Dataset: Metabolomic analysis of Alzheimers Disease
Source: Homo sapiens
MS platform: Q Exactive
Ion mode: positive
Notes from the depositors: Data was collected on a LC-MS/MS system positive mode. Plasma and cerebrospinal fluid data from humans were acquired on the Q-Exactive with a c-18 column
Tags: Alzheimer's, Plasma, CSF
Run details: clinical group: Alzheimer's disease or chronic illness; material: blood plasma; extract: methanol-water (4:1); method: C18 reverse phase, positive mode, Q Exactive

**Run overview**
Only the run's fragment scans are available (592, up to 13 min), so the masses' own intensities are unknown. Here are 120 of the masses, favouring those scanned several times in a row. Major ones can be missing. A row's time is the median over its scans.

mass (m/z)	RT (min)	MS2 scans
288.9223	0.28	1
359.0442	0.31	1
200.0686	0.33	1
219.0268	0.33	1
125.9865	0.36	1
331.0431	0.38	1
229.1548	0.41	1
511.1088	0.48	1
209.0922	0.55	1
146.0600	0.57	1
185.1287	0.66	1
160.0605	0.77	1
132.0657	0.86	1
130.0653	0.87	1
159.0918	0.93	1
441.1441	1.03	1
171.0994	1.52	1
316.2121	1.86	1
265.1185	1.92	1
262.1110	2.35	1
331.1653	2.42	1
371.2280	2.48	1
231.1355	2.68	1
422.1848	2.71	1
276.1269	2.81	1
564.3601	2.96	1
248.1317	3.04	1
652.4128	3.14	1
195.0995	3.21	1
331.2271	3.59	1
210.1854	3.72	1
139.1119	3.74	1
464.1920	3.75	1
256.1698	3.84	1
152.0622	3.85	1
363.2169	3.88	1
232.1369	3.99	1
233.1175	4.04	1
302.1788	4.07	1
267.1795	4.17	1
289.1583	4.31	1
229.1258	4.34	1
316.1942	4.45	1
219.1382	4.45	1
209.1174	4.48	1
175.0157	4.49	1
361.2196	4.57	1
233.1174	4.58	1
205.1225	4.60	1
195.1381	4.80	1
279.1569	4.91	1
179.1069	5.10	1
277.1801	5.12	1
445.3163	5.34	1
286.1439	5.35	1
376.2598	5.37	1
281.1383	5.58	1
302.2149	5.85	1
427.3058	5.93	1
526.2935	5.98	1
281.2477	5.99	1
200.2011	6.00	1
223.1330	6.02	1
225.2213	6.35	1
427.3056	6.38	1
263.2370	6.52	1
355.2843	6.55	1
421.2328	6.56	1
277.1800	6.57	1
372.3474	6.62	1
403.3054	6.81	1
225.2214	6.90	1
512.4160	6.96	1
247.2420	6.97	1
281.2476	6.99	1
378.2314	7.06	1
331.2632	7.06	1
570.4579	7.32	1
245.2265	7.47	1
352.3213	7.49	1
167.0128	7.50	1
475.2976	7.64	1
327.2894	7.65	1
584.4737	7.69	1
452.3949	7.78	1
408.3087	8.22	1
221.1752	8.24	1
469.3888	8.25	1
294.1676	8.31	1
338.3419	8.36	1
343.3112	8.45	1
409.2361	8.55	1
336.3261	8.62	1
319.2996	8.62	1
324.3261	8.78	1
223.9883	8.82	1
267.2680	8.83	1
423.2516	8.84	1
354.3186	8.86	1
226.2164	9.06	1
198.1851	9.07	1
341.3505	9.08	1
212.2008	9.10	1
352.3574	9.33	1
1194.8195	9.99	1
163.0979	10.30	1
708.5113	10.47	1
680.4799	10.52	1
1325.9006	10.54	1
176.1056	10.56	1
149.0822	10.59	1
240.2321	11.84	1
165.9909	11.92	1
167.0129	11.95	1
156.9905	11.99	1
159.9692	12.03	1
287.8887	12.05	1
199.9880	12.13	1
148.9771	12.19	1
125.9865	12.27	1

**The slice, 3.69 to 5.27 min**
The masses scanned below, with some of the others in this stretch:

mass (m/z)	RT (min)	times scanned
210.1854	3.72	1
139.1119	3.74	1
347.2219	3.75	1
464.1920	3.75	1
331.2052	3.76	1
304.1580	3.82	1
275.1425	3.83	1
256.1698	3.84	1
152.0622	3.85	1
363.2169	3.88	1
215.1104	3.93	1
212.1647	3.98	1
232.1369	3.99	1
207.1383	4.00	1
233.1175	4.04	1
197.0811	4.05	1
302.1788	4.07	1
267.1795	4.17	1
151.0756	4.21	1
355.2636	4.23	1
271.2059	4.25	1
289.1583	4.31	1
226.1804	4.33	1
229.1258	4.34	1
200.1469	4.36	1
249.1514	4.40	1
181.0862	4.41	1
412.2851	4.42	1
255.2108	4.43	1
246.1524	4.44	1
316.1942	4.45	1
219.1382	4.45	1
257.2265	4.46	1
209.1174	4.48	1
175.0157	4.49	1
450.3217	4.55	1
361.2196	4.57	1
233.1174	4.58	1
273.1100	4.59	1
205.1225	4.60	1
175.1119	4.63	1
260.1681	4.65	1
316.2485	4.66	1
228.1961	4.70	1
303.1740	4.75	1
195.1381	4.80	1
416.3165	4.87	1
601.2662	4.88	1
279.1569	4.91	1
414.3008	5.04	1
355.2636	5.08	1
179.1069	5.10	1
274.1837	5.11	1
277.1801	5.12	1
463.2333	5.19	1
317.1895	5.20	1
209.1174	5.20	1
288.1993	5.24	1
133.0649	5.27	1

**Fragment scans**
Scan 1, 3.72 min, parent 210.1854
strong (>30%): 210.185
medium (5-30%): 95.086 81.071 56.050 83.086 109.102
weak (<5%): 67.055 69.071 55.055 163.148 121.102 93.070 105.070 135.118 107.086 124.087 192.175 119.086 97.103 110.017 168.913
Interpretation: Ion formula C13H24NO+; adduct and structure open. Estimated probability 0.99.
Peaks:
- 210.185 precursor
- 192.175 C13H22N+
- 163.148 C12H19+
- 135.118 C10H15+
- 121.102 C9H13+
- 109.102 C8H13+
- 107.086 C8H11+
- 105.070 C8H9+
- 97.103 C7H13+
- 95.086 C7H11+
- 93.070 C7H9+
- 83.086 C6H11+
- 81.071 C6H9+
- 69.071 C5H9+
- 67.055 C5H7+
- 56.050 C3H6N+
- 55.055 C4H7+

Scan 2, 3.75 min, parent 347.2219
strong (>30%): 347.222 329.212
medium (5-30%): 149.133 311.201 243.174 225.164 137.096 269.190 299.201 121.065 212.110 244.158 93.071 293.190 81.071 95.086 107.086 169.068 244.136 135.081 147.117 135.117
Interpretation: Ion formula C21H31O4+; adduct and structure open. Estimated probability 1.00. Likely class: Steroids and steroid derivatives.
Chance of each structure:
- 0.19 Tetrahydrocortisone, CC12CCC(O)CC1CCC1C2C(=O)CC2(C)C1CCC2(O)C(=O)CO as [M+H-H2O]+
- 0.09 CC12CCCC=C1CCC1C2C(=O)CC2(C)C1CCC2(O)C(=O)CO as [M+H]+
- 0.06 21-hydroxy-5beta-pregnane-3,11,20-trione, CC12CC(=O)C3C(CCC4CC(=O)CCC43C)C1CCC2C(=O)CO as [M+H]+
- 0.66 other
Peaks:
- 347.222 precursor
- 329.212 C21H29O3+
- 299.201 C20H27O2+
- 243.174 C17H23O+
- 225.164 C17H21+
- 149.133 C11H17+
- 147.117 C11H15+
- 137.096 C9H13O+
- 135.117 C10H15+
- 135.081 C9H11O+
- 121.065 C8H9O+
- 107.086 C8H11+
- 95.086 C7H11+
- 93.071 C7H9+
- 81.071 C6H9+

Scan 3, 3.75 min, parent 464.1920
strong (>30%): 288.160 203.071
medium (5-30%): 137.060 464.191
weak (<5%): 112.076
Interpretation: Ion formula C23H30NO9+; adduct and structure open. Estimated probability 1.00.
Peaks:
- 464.191 precursor
- 288.160 C17H22NO3+
- 203.071 C12H11O3+
- 137.060 C8H9O2+

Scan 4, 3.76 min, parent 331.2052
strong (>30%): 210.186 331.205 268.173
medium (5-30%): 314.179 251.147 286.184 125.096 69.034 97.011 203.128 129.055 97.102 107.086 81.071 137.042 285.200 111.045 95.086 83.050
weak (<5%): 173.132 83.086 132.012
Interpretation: Ion formula C16H31N2O3S+; adduct and structure open. Estimated probability 0.96. Likely class: Carboxylic acids and derivatives.
Peaks:
- 331.205 precursor
- 286.184 C15H28NO2S+
- 285.200 C15H29N2OS+
- 268.173 C15H26NOS+
- 251.147 C15H23OS+
- 210.186 C13H24NO+
- 173.132 C13H17+
- 137.042 C8H9S+
- 132.012 C4H6NO2S+
- 129.055 C6H9O3+
- 125.096 C8H13O+
- 111.045 C6H7O2+
- 107.086 C8H11+
- 97.102 C7H13+
- 97.011 C5H5S+
- 95.086 C7H11+
- 83.086 C6H11+
- 83.050 C5H7O+
- 81.071 C6H9+
- 69.034 C4H5O+

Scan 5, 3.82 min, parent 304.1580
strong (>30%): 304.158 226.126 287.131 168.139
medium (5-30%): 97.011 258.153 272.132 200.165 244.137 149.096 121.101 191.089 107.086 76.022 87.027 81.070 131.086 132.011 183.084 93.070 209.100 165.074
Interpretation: Ion C14H26NO4S+, likely [M+H]+ of C14H25NO4S; structure open. Estimated probability 0.96. Likely class: Carboxylic acids and derivatives.
Chance of each structure for C14H25NO4S [M+H]+:
- 0.21 COC(=O)CCCCCCCCC1NC(C(=O)O)CS1 (in silico)
- 0.79 other
Peaks:
- 304.158 precursor
- 272.132 C13H22NO3S+
- 258.153 C13H24NO2S+
- 244.137 C12H22NO2S+
- 226.126 C12H20NOS+
- 209.100 C12H17OS+
- 200.165 C11H22NO2+
- 191.089 C12H15S+
- 183.084 C10H15OS+
- 168.139 C10H18NO+
- 165.074 C10H13S+
- 149.096 C10H13O+
- 132.011 C4H6NO2S+
- 131.086 C10H11+
- 121.101 C9H13+
- 107.086 C8H11+
- 97.011 C5H5S+
- 93.070 C7H9+
- 87.027 C4H7S+
- 81.070 C6H9+
- 76.022 C2H6NS+

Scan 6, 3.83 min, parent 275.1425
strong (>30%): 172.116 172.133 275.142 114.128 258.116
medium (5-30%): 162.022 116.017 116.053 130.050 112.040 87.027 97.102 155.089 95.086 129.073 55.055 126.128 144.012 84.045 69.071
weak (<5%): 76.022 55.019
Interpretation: Ion C12H23N2O3S+, likely [M+H]+ of C12H22N2O3S; structure open. Estimated probability 0.95. Likely class: Carboxylic acids and derivatives.
Chance of each structure for C12H22N2O3S [M+H]+:
- 0.19 CCCCCCC1NC(C(=O)NCC(=O)O)CS1 (in silico)
- 0.81 other
Peaks:
- 275.142 precursor
- 258.116 C12H20NO3S+
- 172.133 C9H18NO2+
- 172.116 C9H18NS+
- 162.022 C5H8NO3S+
- 155.089 C9H15S+
- 144.012 C5H6NO2S+
- 130.050 C5H8NO3+
- 129.073 C7H13S+
- 126.128 C8H16N+
- 116.053 C5H10NS+
- 116.017 C4H6NOS+
- 114.128 C7H16N+
- 112.040 C5H6NO2+
- 97.102 C7H13+
- 95.086 C7H11+
- 87.027 C4H7S+
- 84.045 C4H6NO+
- 76.022 C2H6NS+
- 69.071 C5H9+
- 55.055 C4H7+
- 55.019 C3H3O+

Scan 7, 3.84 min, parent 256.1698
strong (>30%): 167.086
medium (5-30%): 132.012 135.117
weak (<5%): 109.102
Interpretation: Ion formula C17H22NO+; adduct and structure open. Estimated probability 1.00. Likely class: Benzene and substituted derivatives.
Peaks:
- 167.086 C13H11+
- 135.117 C10H15+
- 109.102 C8H13+

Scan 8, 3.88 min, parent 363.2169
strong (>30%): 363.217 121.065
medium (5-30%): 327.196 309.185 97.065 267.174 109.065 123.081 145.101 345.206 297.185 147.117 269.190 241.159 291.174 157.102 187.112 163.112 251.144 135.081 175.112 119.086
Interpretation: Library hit: Hydrocortisone; C21H30O5; [M+H]+; CC12CCC(=O)C=C1CCC1C2C(O)CC2(C)C1CCC2(O)C(=O)CO. Belongs to Steroids and steroid derivatives.
Peaks:
- 363.217 precursor
- 327.196 C21H27O3+
- 269.190 C19H25O+
- 251.144 C18H19O+
- 241.159 C17H21O+
- 187.112 C13H15O+
- 175.112 C12H15O+
- 163.112 C11H15O+
- 157.102 C12H13+
- 147.117 C11H15+
- 145.101 C11H13+
- 135.081 C9H11O+
- 123.081 C8H11O+
- 121.065 C8H9O+
- 119.086 C9H11+
- 109.065 C7H9O+
- 97.065 C6H9O+

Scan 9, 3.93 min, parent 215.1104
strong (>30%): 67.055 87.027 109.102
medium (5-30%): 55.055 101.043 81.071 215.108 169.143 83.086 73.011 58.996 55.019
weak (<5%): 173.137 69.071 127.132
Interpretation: Ion formula C11H19O2S+; adduct and structure open. Estimated probability 0.94.
Chance of each structure for C11H18O2S [M+H]+:
- 0.11 C=CC(=O)OCCCCCCC1CS1 (in silico)
- 0.89 other
Peaks:
- 109.102 C8H13+
- 101.043 C5H9S+
- 87.027 C4H7S+
- 83.086 C6H11+
- 81.071 C6H9+
- 73.011 C3H5S+
- 69.071 C5H9+
- 67.055 C5H7+
- 58.996 C2H3S+
- 55.055 C4H7+
- 55.019 C3H3O+

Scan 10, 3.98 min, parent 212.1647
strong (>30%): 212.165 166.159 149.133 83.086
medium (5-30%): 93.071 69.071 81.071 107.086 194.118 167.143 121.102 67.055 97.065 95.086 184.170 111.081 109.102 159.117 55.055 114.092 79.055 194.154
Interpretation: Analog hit: Dodecanedioic acid | O=C(O)CCCCCCCCCCC(=O)O | [M+H-H2O]+ | delta -0.9840 | +HN -O. That gives C12H22NO2+. The scaffold is a hypothesis.
Peaks:
- 212.165 precursor
- 167.143 C11H19O+
- 166.159 C11H20N+
- 159.117 C12H15+
- 149.133 C11H17+
- 121.102 C9H13+
- 114.092 C6H12NO+
- 111.081 C7H11O+
- 109.102 C8H13+
- 107.086 C8H11+
- 97.065 C6H9O+
- 95.086 C7H11+
- 93.071 C7H9+
- 83.086 C6H11+
- 81.071 C6H9+
- 79.055 C6H7+
- 69.071 C5H9+
- 67.055 C5H7+
- 55.055 C4H7+

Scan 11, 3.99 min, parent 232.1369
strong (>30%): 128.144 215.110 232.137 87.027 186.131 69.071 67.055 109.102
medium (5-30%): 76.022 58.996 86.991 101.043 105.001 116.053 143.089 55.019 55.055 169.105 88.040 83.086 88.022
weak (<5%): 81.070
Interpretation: Likely 2-heptyl-1,3-thiazolidine-4-carboxylic acid, CCCCCCCC1NC(C(=O)O)CS1 (C11H21NO2S, [M+H]+). Estimated probability 0.71. Likely class: Carboxylic acids and derivatives.
Chance of each structure for C11H21NO2S [M+H]+:
- 0.71 2-heptyl-1,3-thiazolidine-4-carboxylic acid, CCCCCCCC1NC(C(=O)O)CS1
- 0.03 2-heptan-3-yl-1,3-thiazolidine-4-carboxylic acid, CCCCC(CC)C1NC(C(=O)O)CS1
- 0.26 other
Peaks:
- 232.137 precursor
- 215.110 C11H19O2S+
- 186.131 C10H20NS+
- 169.105 C10H17S+
- 143.089 C8H15S+
- 128.144 C8H18N+
- 116.053 C5H10NS+
- 109.102 C8H13+
- 105.001 C3H5O2S+
- 101.043 C5H9S+
- 88.040 C3H6NO2+
- 88.022 C3H6NS+
- 87.027 C4H7S+
- 86.991 C3H3OS+
- 83.086 C6H11+
- 81.070 C6H9+
- 76.022 C2H6NS+
- 69.071 C5H9+
- 67.055 C5H7+
- 58.996 C2H3S+
- 55.055 C4H7+
- 55.019 C3H3O+

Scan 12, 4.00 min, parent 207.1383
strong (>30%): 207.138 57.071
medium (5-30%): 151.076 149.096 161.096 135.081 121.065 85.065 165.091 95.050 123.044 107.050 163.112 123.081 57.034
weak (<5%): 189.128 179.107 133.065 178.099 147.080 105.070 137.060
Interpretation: Ion C13H19O2+, likely [M+H]+ of C13H18O2; structure open. Estimated probability 0.93.
Peaks:
- 207.138 precursor
- 189.128 C13H17O+
- 179.107 C11H15O2+
- 165.091 C10H13O2+
- 163.112 C11H15O+
- 161.096 C11H13O+
- 151.076 C9H11O2+
- 149.096 C10H13O+
- 135.081 C9H11O+
- 133.065 C9H9O+
- 123.081 C8H11O+
- 123.044 C7H7O2+
- 121.065 C8H9O+
- 107.050 C7H7O+
- 95.050 C6H7O+
- 85.065 C5H9O+
- 57.071 C4H9+
- 57.034 C3H5O+

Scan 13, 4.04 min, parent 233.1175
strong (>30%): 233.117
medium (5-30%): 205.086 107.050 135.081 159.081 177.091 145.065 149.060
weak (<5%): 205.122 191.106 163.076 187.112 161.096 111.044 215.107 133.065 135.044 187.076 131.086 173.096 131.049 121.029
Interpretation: Ion formula C14H17O3+; adduct and structure open. Estimated probability 0.99.
Peaks:
- 233.117 precursor
- 215.107 C14H15O2+
- 205.086 C12H13O3+
- 191.106 C12H15O2+
- 187.112 C13H15O+
- 187.076 C12H11O2+
- 177.091 C11H13O2+
- 173.096 C12H13O+
- 163.076 C10H11O2+
- 161.096 C11H13O+
- 159.081 C11H11O+
- 149.060 C9H9O2+
- 145.065 C10H9O+
- 135.081 C9H11O+
- 135.044 C8H7O2+
- 133.065 C9H9O+
- 131.086 C10H11+
- 131.049 C9H7O+
- 121.029 C7H5O2+
- 111.044 C6H7O2+
- 107.050 C7H7O+

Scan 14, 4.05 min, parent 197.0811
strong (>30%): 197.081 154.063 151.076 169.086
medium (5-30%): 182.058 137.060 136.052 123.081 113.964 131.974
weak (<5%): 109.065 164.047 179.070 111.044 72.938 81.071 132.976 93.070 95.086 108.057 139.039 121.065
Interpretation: Ion C10H13O4+, likely [M+H]+ of C10H12O4; structure open. Estimated probability 0.98.
Chance of each structure for C10H12O4 [M+H]+:
- 0.07 2,6-dimethoxy-3,5-dimethylcyclohexa-2,5-diene-1,4-dione, COC1=C(C)C(=O)C(C)=C(OC)C1=O
- 0.05 Aurantiogliocladin, COC1=C(OC)C(=O)C(C)=C(C)C1=O
- 0.04 4,5-dimethoxy-3,6-dimethylcyclohexa-3,5-diene-1,2-dione, COC1=C(C)C(=O)C(=O)C(C)=C1OC
- 0.84 other
Peaks:
- 197.081 precursor
- 182.058 C9H10O4+•
- 169.086 C9H13O3+
- 154.063 C8H10O3+•
- 151.076 C9H11O2+
- 137.060 C8H9O2+
- 136.052 C8H8O2+•
- 123.081 C8H11O+
- 111.044 C6H7O2+
- 109.065 C7H9O+
- 95.086 C7H11+
- 93.070 C7H9+
- 81.071 C6H9+

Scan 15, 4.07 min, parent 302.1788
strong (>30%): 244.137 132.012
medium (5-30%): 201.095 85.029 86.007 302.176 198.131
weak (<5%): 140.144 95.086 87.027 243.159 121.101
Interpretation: Ion C15H28NO3S+, likely [M+H]+ of C15H27NO3S; structure open. Estimated probability 0.82. Likely class: Carboxylic acids and derivatives.
Peaks:
- 244.137 C12H22NO2S+
- 201.095 C10H17O2S+
- 198.131 C11H20NS+
- 140.144 C9H18N+
- 132.012 C4H6NO2S+
- 95.086 C7H11+
- 87.027 C4H7S+
- 86.007 C3H4NS+
- 85.029 C4H5O2+

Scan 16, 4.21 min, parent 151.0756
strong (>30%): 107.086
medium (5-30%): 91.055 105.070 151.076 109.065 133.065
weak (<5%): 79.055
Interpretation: Ion C9H11O2+, likely [M+H]+ of C9H10O2; structure open. Estimated probability 0.99. Likely class: Benzene and substituted derivatives.
Chance of each structure for C9H10O2 [M+H]+:
- 0.23 3,4-Dimethylbenzoic acid, Cc1ccc(C(=O)O)cc1C
- 0.09 Hydrocinnamic acid, O=C(O)CCc1ccccc1
- 0.08 3,5-dimethylbenzoic acid, Cc1cc(C)cc(C(=O)O)c1
- 0.07 2,3-dimethylbenzoic acid, Cc1cccc(C(=O)O)c1C
- 0.05 2,4-dimethylbenzoic acid, Cc1ccc(C(=O)O)c(C)c1
- 0.48 other
Peaks:
- 151.076 precursor
- 133.065 C9H9O+
- 109.065 C7H9O+
- 107.086 C8H11+
- 105.070 C8H9+
- 91.055 C7H7+
- 79.055 C6H7+

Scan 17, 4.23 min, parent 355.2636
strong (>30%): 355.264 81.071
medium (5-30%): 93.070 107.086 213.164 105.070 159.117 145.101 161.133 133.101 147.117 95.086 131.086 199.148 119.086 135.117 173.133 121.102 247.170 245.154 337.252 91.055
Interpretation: Ion formula C24H35O2+; adduct and structure open. Estimated probability 1.00. Likely class: Steroids and steroid derivatives.
Chance of each structure for C24H38O4 [M+H-2H2O]+:
- 0.17 Apocholic acid, CC(CCC(=O)O)C1CCC2=C3CCC4CC(O)CCC4(C)C3CC(O)C21C
- 0.11 CC(CCC(=O)O)C1CCC2C3C(O)CC4CCC=CC4(C)C3CC(O)C12C
- 0.72 other
Peaks:
- 355.264 precursor
- 247.170 C16H23O2+
- 245.154 C16H21O2+
- 213.164 C16H21+
- 199.148 C15H19+
- 173.133 C13H17+
- 161.133 C12H17+
- 159.117 C12H15+
- 147.117 C11H15+
- 145.101 C11H13+
- 135.117 C10H15+
- 133.101 C10H13+
- 131.086 C10H11+
- 121.102 C9H13+
- 119.086 C9H11+
- 107.086 C8H11+
- 105.070 C8H9+
- 95.086 C7H11+
- 93.070 C7H9+
- 91.055 C7H7+
- 81.071 C6H9+

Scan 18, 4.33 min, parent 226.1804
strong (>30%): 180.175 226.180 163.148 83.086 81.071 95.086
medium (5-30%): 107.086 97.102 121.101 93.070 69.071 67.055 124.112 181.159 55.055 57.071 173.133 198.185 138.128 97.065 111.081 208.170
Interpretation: Ion formula C13H24NO2+; adduct and structure open. Estimated probability 1.00.
Chance of each structure:
- 0.09 13-amino-13-oxotridecanoic acid, NC(=O)CCCCCCCCCCCC(=O)O as [M+H-H2O]+ (in silico)
- 0.03 azacyclotetradecane-2,14-dione, O=C1CCCCCCCCCCCC(=O)N1 as [M+H]+
- 0.03 12-(methylamino)-12-oxododecanoic acid, CNC(=O)CCCCCCCCCCC(=O)O as [M+H-H2O]+
- 0.85 other
Peaks:
- 226.180 precursor
- 208.170 C13H22NO+
- 198.185 C12H24NO+
- 181.159 C12H21O+
- 180.175 C12H22N+
- 173.133 C13H17+
- 163.148 C12H19+
- 138.128 C9H16N+
- 124.112 C8H14N+
- 121.101 C9H13+
- 111.081 C7H11O+
- 107.086 C8H11+
- 97.102 C7H13+
- 97.065 C6H9O+
- 95.086 C7H11+
- 93.070 C7H9+
- 83.086 C6H11+
- 81.071 C6H9+
- 69.071 C5H9+
- 67.055 C5H7+
- 57.071 C4H9+
- 55.055 C4H7+

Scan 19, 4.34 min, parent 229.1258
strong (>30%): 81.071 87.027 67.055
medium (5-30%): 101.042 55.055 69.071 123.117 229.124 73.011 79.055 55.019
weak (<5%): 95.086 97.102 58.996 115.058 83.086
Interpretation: Ion formula C12H21O2S+; adduct and structure open. Estimated probability 0.99.
Peaks:
- 229.124 precursor
- 123.117 C9H15+
- 101.042 C5H9S+
- 97.102 C7H13+
- 95.086 C7H11+
- 87.027 C4H7S+
- 81.071 C6H9+
- 79.055 C6H7+
- 73.011 C3H5S+
- 69.071 C5H9+
- 67.055 C5H7+
- 58.996 C2H3S+
- 55.055 C4H7+
- 55.019 C3H3O+

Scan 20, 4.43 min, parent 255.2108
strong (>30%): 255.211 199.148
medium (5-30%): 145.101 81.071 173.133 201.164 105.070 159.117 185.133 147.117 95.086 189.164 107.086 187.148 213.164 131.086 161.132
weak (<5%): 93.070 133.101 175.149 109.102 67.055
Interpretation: Ion formula C19H27+; adduct and structure open. Estimated probability 1.00.
Peaks:
- 255.211 precursor
- 213.164 C16H21+
- 201.164 C15H21+
- 199.148 C15H19+
- 189.164 C14H21+
- 187.148 C14H19+
- 185.133 C14H17+
- 175.149 C13H19+
- 173.133 C13H17+
- 161.132 C12H17+
- 159.117 C12H15+
- 147.117 C11H15+
- 145.101 C11H13+
- 133.101 C10H13+
- 131.086 C10H11+
- 109.102 C8H13+
- 107.086 C8H11+
- 105.070 C8H9+
- 95.086 C7H11+
- 93.070 C7H9+
- 81.071 C6H9+
- 67.055 C5H7+

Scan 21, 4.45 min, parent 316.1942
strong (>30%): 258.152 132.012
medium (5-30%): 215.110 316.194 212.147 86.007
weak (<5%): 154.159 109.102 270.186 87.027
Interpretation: Ion C16H30NO3S+, likely [M+H]+ of C16H29NO3S; structure open. Estimated probability 0.97. Likely class: Carboxylic acids and derivatives.
Peaks:
- 316.194 precursor
- 258.152 C13H24NO2S+
- 215.110 C11H19O2S+
- 212.147 C12H22NS+
- 154.159 C10H20N+
- 132.012 C4H6NO2S+
- 86.007 C3H4NS+

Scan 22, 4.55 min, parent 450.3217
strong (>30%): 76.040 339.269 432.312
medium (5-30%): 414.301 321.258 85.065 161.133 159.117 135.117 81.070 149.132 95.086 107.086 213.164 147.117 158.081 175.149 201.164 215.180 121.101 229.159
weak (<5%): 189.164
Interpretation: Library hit: Glycoursodeoxycholic acid; C26H43NO5; [M+H]+; CC(CCC(=O)NCC(=O)O)C1CCC2C3C(O)CC4CC(O)CCC4(C)C3CCC12C. Alternative with the same formula: glycodeoxycholic acid (CC(CCC(=O)NCC(=O)O)C1CCC2C3CCC4CC(O)CCC4(C)C3CC(O)C12C). Belongs to Steroids and steroid derivatives.
Peaks:
- 432.312 C26H42NO4+
- 414.301 C26H40NO3+
- 339.269 C24H35O+
- 321.258 C24H33+
- 229.159 C16H21O+
- 215.180 C16H23+
- 213.164 C16H21+
- 201.164 C15H21+
- 189.164 C14H21+
- 175.149 C13H19+
- 161.133 C12H17+
- 159.117 C12H15+
- 158.081 C7H12NO3+
- 149.132 C11H17+
- 147.117 C11H15+
- 135.117 C10H15+
- 121.101 C9H13+
- 107.086 C8H11+
- 95.086 C7H11+
- 85.065 C5H9O+
- 81.070 C6H9+
- 76.040 C2H6NO2+

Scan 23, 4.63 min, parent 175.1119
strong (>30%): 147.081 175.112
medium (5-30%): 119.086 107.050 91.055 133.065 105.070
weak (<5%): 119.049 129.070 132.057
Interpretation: Ion formula C12H15O+; adduct and structure open. Estimated probability 0.99.
Peaks:
- 175.112 precursor
- 147.081 C10H11O+
- 133.065 C9H9O+
- 129.070 C10H9+
- 119.086 C9H11+
- 119.049 C8H7O+
- 107.050 C7H7O+
- 105.070 C8H9+
- 91.055 C7H7+

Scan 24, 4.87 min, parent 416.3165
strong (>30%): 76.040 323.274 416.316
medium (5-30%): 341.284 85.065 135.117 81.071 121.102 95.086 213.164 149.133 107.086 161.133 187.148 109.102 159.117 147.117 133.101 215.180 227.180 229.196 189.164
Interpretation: Ion formula C26H42NO3+; adduct and structure open. Estimated probability 1.00. Likely class: Steroids and steroid derivatives.
Peaks:
- 416.316 precursor
- 323.274 C24H35+
- 229.196 C17H25+
- 227.180 C17H23+
- 215.180 C16H23+
- 213.164 C16H21+
- 189.164 C14H21+
- 187.148 C14H19+
- 161.133 C12H17+
- 159.117 C12H15+
- 149.133 C11H17+
- 147.117 C11H15+
- 135.117 C10H15+
- 133.101 C10H13+
- 121.102 C9H13+
- 109.102 C8H13+
- 107.086 C8H11+
- 95.086 C7H11+
- 85.065 C5H9O+
- 81.071 C6H9+
- 76.040 C2H6NO2+

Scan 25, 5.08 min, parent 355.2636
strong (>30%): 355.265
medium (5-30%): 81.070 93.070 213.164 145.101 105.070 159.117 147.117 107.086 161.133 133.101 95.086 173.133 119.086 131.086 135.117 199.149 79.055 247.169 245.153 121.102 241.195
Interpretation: Ion C24H35O2+, likely [M+H-2H2O]+ of C24H38O4; structure open. Estimated probability 0.77. Likely class: Steroids and steroid derivatives.
Chance of each structure for C24H38O4 [M+H-2H2O]+:
- 0.07 CC(CCC(=O)O)C1CCC2C3C(O)CC4CCC=CC4(C)C3CC(O)C12C
- 0.06 Apocholic acid, CC(CCC(=O)O)C1CCC2=C3CCC4CC(O)CCC4(C)C3CC(O)C21C
- 0.87 other
Peaks:
- 355.265 precursor
- 247.169 C16H23O2+
- 241.195 C18H25+
- 213.164 C16H21+
- 199.149 C15H19+
- 173.133 C13H17+
- 161.133 C12H17+
- 159.117 C12H15+
- 147.117 C11H15+
- 145.101 C11H13+
- 135.117 C10H15+
- 133.101 C10H13+
- 131.086 C10H11+
- 121.102 C9H13+
- 119.086 C9H11+
- 107.086 C8H11+
- 105.070 C8H9+
- 95.086 C7H11+
- 93.070 C7H9+
- 81.070 C6H9+
- 79.055 C6H7+

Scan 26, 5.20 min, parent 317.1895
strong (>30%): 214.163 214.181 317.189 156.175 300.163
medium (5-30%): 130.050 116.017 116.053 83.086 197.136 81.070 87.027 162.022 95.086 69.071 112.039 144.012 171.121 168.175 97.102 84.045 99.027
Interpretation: Ion C15H29N2O3S+, likely [M+H]+ of C15H28N2O3S; structure open. Estimated probability 0.97. Likely class: Carboxylic acids and derivatives.
Chance of each structure for C15H28N2O3S [M+H]+:
- 0.22 CCCCCCCCCC1NC(C(=O)NCC(=O)O)CS1 (in silico)
- 0.78 other
Peaks:
- 317.189 precursor
- 300.163 C15H26NO3S+
- 214.181 C12H24NO2+
- 214.163 C12H24NS+
- 197.136 C12H21S+
- 171.121 C10H19S+
- 168.175 C11H22N+
- 156.175 C10H22N+
- 144.012 C5H6NO2S+
- 130.050 C5H8NO3+
- 116.053 C5H10NS+
- 116.017 C4H6NOS+
- 112.039 C5H6NO2+
- 99.027 C5H7S+
- 97.102 C7H13+
- 95.086 C7H11+
- 87.027 C4H7S+
- 84.045 C4H6NO+
- 83.086 C6H11+
- 81.070 C6H9+
- 69.071 C5H9+

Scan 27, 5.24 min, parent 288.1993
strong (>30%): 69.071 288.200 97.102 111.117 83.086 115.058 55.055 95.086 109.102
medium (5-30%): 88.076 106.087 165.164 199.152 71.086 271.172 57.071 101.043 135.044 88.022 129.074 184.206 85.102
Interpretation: Ion C15H30NO2S+, likely [M+H]+ of C15H29NO2S; structure open. Estimated probability 0.98. Likely class: Carboxylic acids and derivatives.
Chance of each structure for C15H29NO2S [M+H]+:
- 0.21 2-undecyl-1,3-thiazolidine-4-carboxylic Acid, CCCCCCCCCCCC1NC(C(=O)O)CS1
- 0.15 CCCCCCCCCC=CCNC(CS)C(=O)O (in silico)
- 0.64 other
Peaks:
- 288.200 precursor
- 199.152 C12H23S+
- 184.206 C12H26N+
- 165.164 C12H21+
- 129.074 C7H13S+
- 115.058 C6H11S+
- 111.117 C8H15+
- 109.102 C8H13+
- 106.087 C4H12NO2+
- 101.043 C5H9S+
- 97.102 C7H13+
- 95.086 C7H11+
- 88.076 C4H10NO+
- 88.022 C3H6NS+
- 85.102 C6H13+
- 83.086 C6H11+
- 71.086 C5H11+
- 69.071 C5H9+
- 57.071 C4H9+
- 55.055 C4H7+

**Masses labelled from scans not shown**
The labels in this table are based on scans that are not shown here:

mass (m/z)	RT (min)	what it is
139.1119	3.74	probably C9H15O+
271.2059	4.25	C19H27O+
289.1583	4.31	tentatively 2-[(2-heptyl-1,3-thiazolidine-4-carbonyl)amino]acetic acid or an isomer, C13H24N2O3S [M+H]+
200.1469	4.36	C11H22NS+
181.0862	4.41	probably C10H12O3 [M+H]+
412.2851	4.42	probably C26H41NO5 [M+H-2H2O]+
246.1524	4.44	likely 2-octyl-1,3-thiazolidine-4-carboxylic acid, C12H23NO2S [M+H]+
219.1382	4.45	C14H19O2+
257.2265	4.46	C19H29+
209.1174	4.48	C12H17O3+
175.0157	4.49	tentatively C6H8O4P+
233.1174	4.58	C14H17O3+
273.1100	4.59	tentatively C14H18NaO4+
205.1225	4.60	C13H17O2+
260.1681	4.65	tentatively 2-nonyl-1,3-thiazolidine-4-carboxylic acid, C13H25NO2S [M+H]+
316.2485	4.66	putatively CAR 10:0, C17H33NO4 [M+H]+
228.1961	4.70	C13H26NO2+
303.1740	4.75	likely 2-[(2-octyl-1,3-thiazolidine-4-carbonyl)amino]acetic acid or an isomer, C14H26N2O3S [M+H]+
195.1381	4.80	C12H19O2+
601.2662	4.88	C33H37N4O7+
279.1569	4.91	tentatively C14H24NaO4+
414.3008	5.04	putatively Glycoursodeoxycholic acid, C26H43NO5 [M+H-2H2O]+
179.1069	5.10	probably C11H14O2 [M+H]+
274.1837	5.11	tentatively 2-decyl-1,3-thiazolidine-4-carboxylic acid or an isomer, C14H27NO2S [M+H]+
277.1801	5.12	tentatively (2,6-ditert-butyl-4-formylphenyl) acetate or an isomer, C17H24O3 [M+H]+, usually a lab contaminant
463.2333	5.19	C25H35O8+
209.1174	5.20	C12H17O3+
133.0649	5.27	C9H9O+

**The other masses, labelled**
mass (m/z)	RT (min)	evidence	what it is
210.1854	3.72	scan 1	C13H24NO+
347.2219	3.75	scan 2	C21H31O4+
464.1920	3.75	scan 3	C23H30NO9+
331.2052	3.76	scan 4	C16H31N2O3S+
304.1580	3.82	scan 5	probably C14H25NO4S [M+H]+
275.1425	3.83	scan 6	probably C12H22N2O3S [M+H]+
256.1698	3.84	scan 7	C17H22NO+
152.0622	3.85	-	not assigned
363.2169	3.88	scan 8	putatively Hydrocortisone, C21H30O5 [M+H]+
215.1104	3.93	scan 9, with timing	probably [M+H-NH3]+ of the molecule that gives 232.1369 (likely 2-heptyl-1,3-thiazolidine-4-carboxylic acid)
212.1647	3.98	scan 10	C12H22NO2+
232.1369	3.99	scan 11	likely 2-heptyl-1,3-thiazolidine-4-carboxylic acid, C11H21NO2S [M+H]+
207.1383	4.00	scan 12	probably C13H18O2 [M+H]+
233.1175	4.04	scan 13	C14H17O3+
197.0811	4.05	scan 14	probably C10H12O4 [M+H]+
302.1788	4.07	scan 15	probably C15H27NO3S [M+H]+
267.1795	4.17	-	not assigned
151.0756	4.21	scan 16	probably C9H10O2 [M+H]+
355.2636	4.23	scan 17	C24H35O2+
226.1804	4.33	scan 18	C13H24NO2+
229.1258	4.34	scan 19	C12H21O2S+
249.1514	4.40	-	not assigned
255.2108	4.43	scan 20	C19H27+
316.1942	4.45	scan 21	probably C16H29NO3S [M+H]+
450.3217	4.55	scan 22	putatively Glycoursodeoxycholic acid or an isomer, C26H43NO5 [M+H]+
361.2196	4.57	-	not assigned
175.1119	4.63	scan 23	C12H15O+
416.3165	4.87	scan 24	C26H42NO3+
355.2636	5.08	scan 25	probably C24H38O4 [M+H-2H2O]+
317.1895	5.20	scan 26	probably C15H28N2O3S [M+H]+
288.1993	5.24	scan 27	probably C15H29NO2S [M+H]+

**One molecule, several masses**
- At 3.99 min, 2 masses probably come from one molecule, likely 2-heptyl-1,3-thiazolidine-4-carboxylic acid (C11H21NO2S): 232.1369 [M+H]+ and 215.1104 [M+H-NH3]+.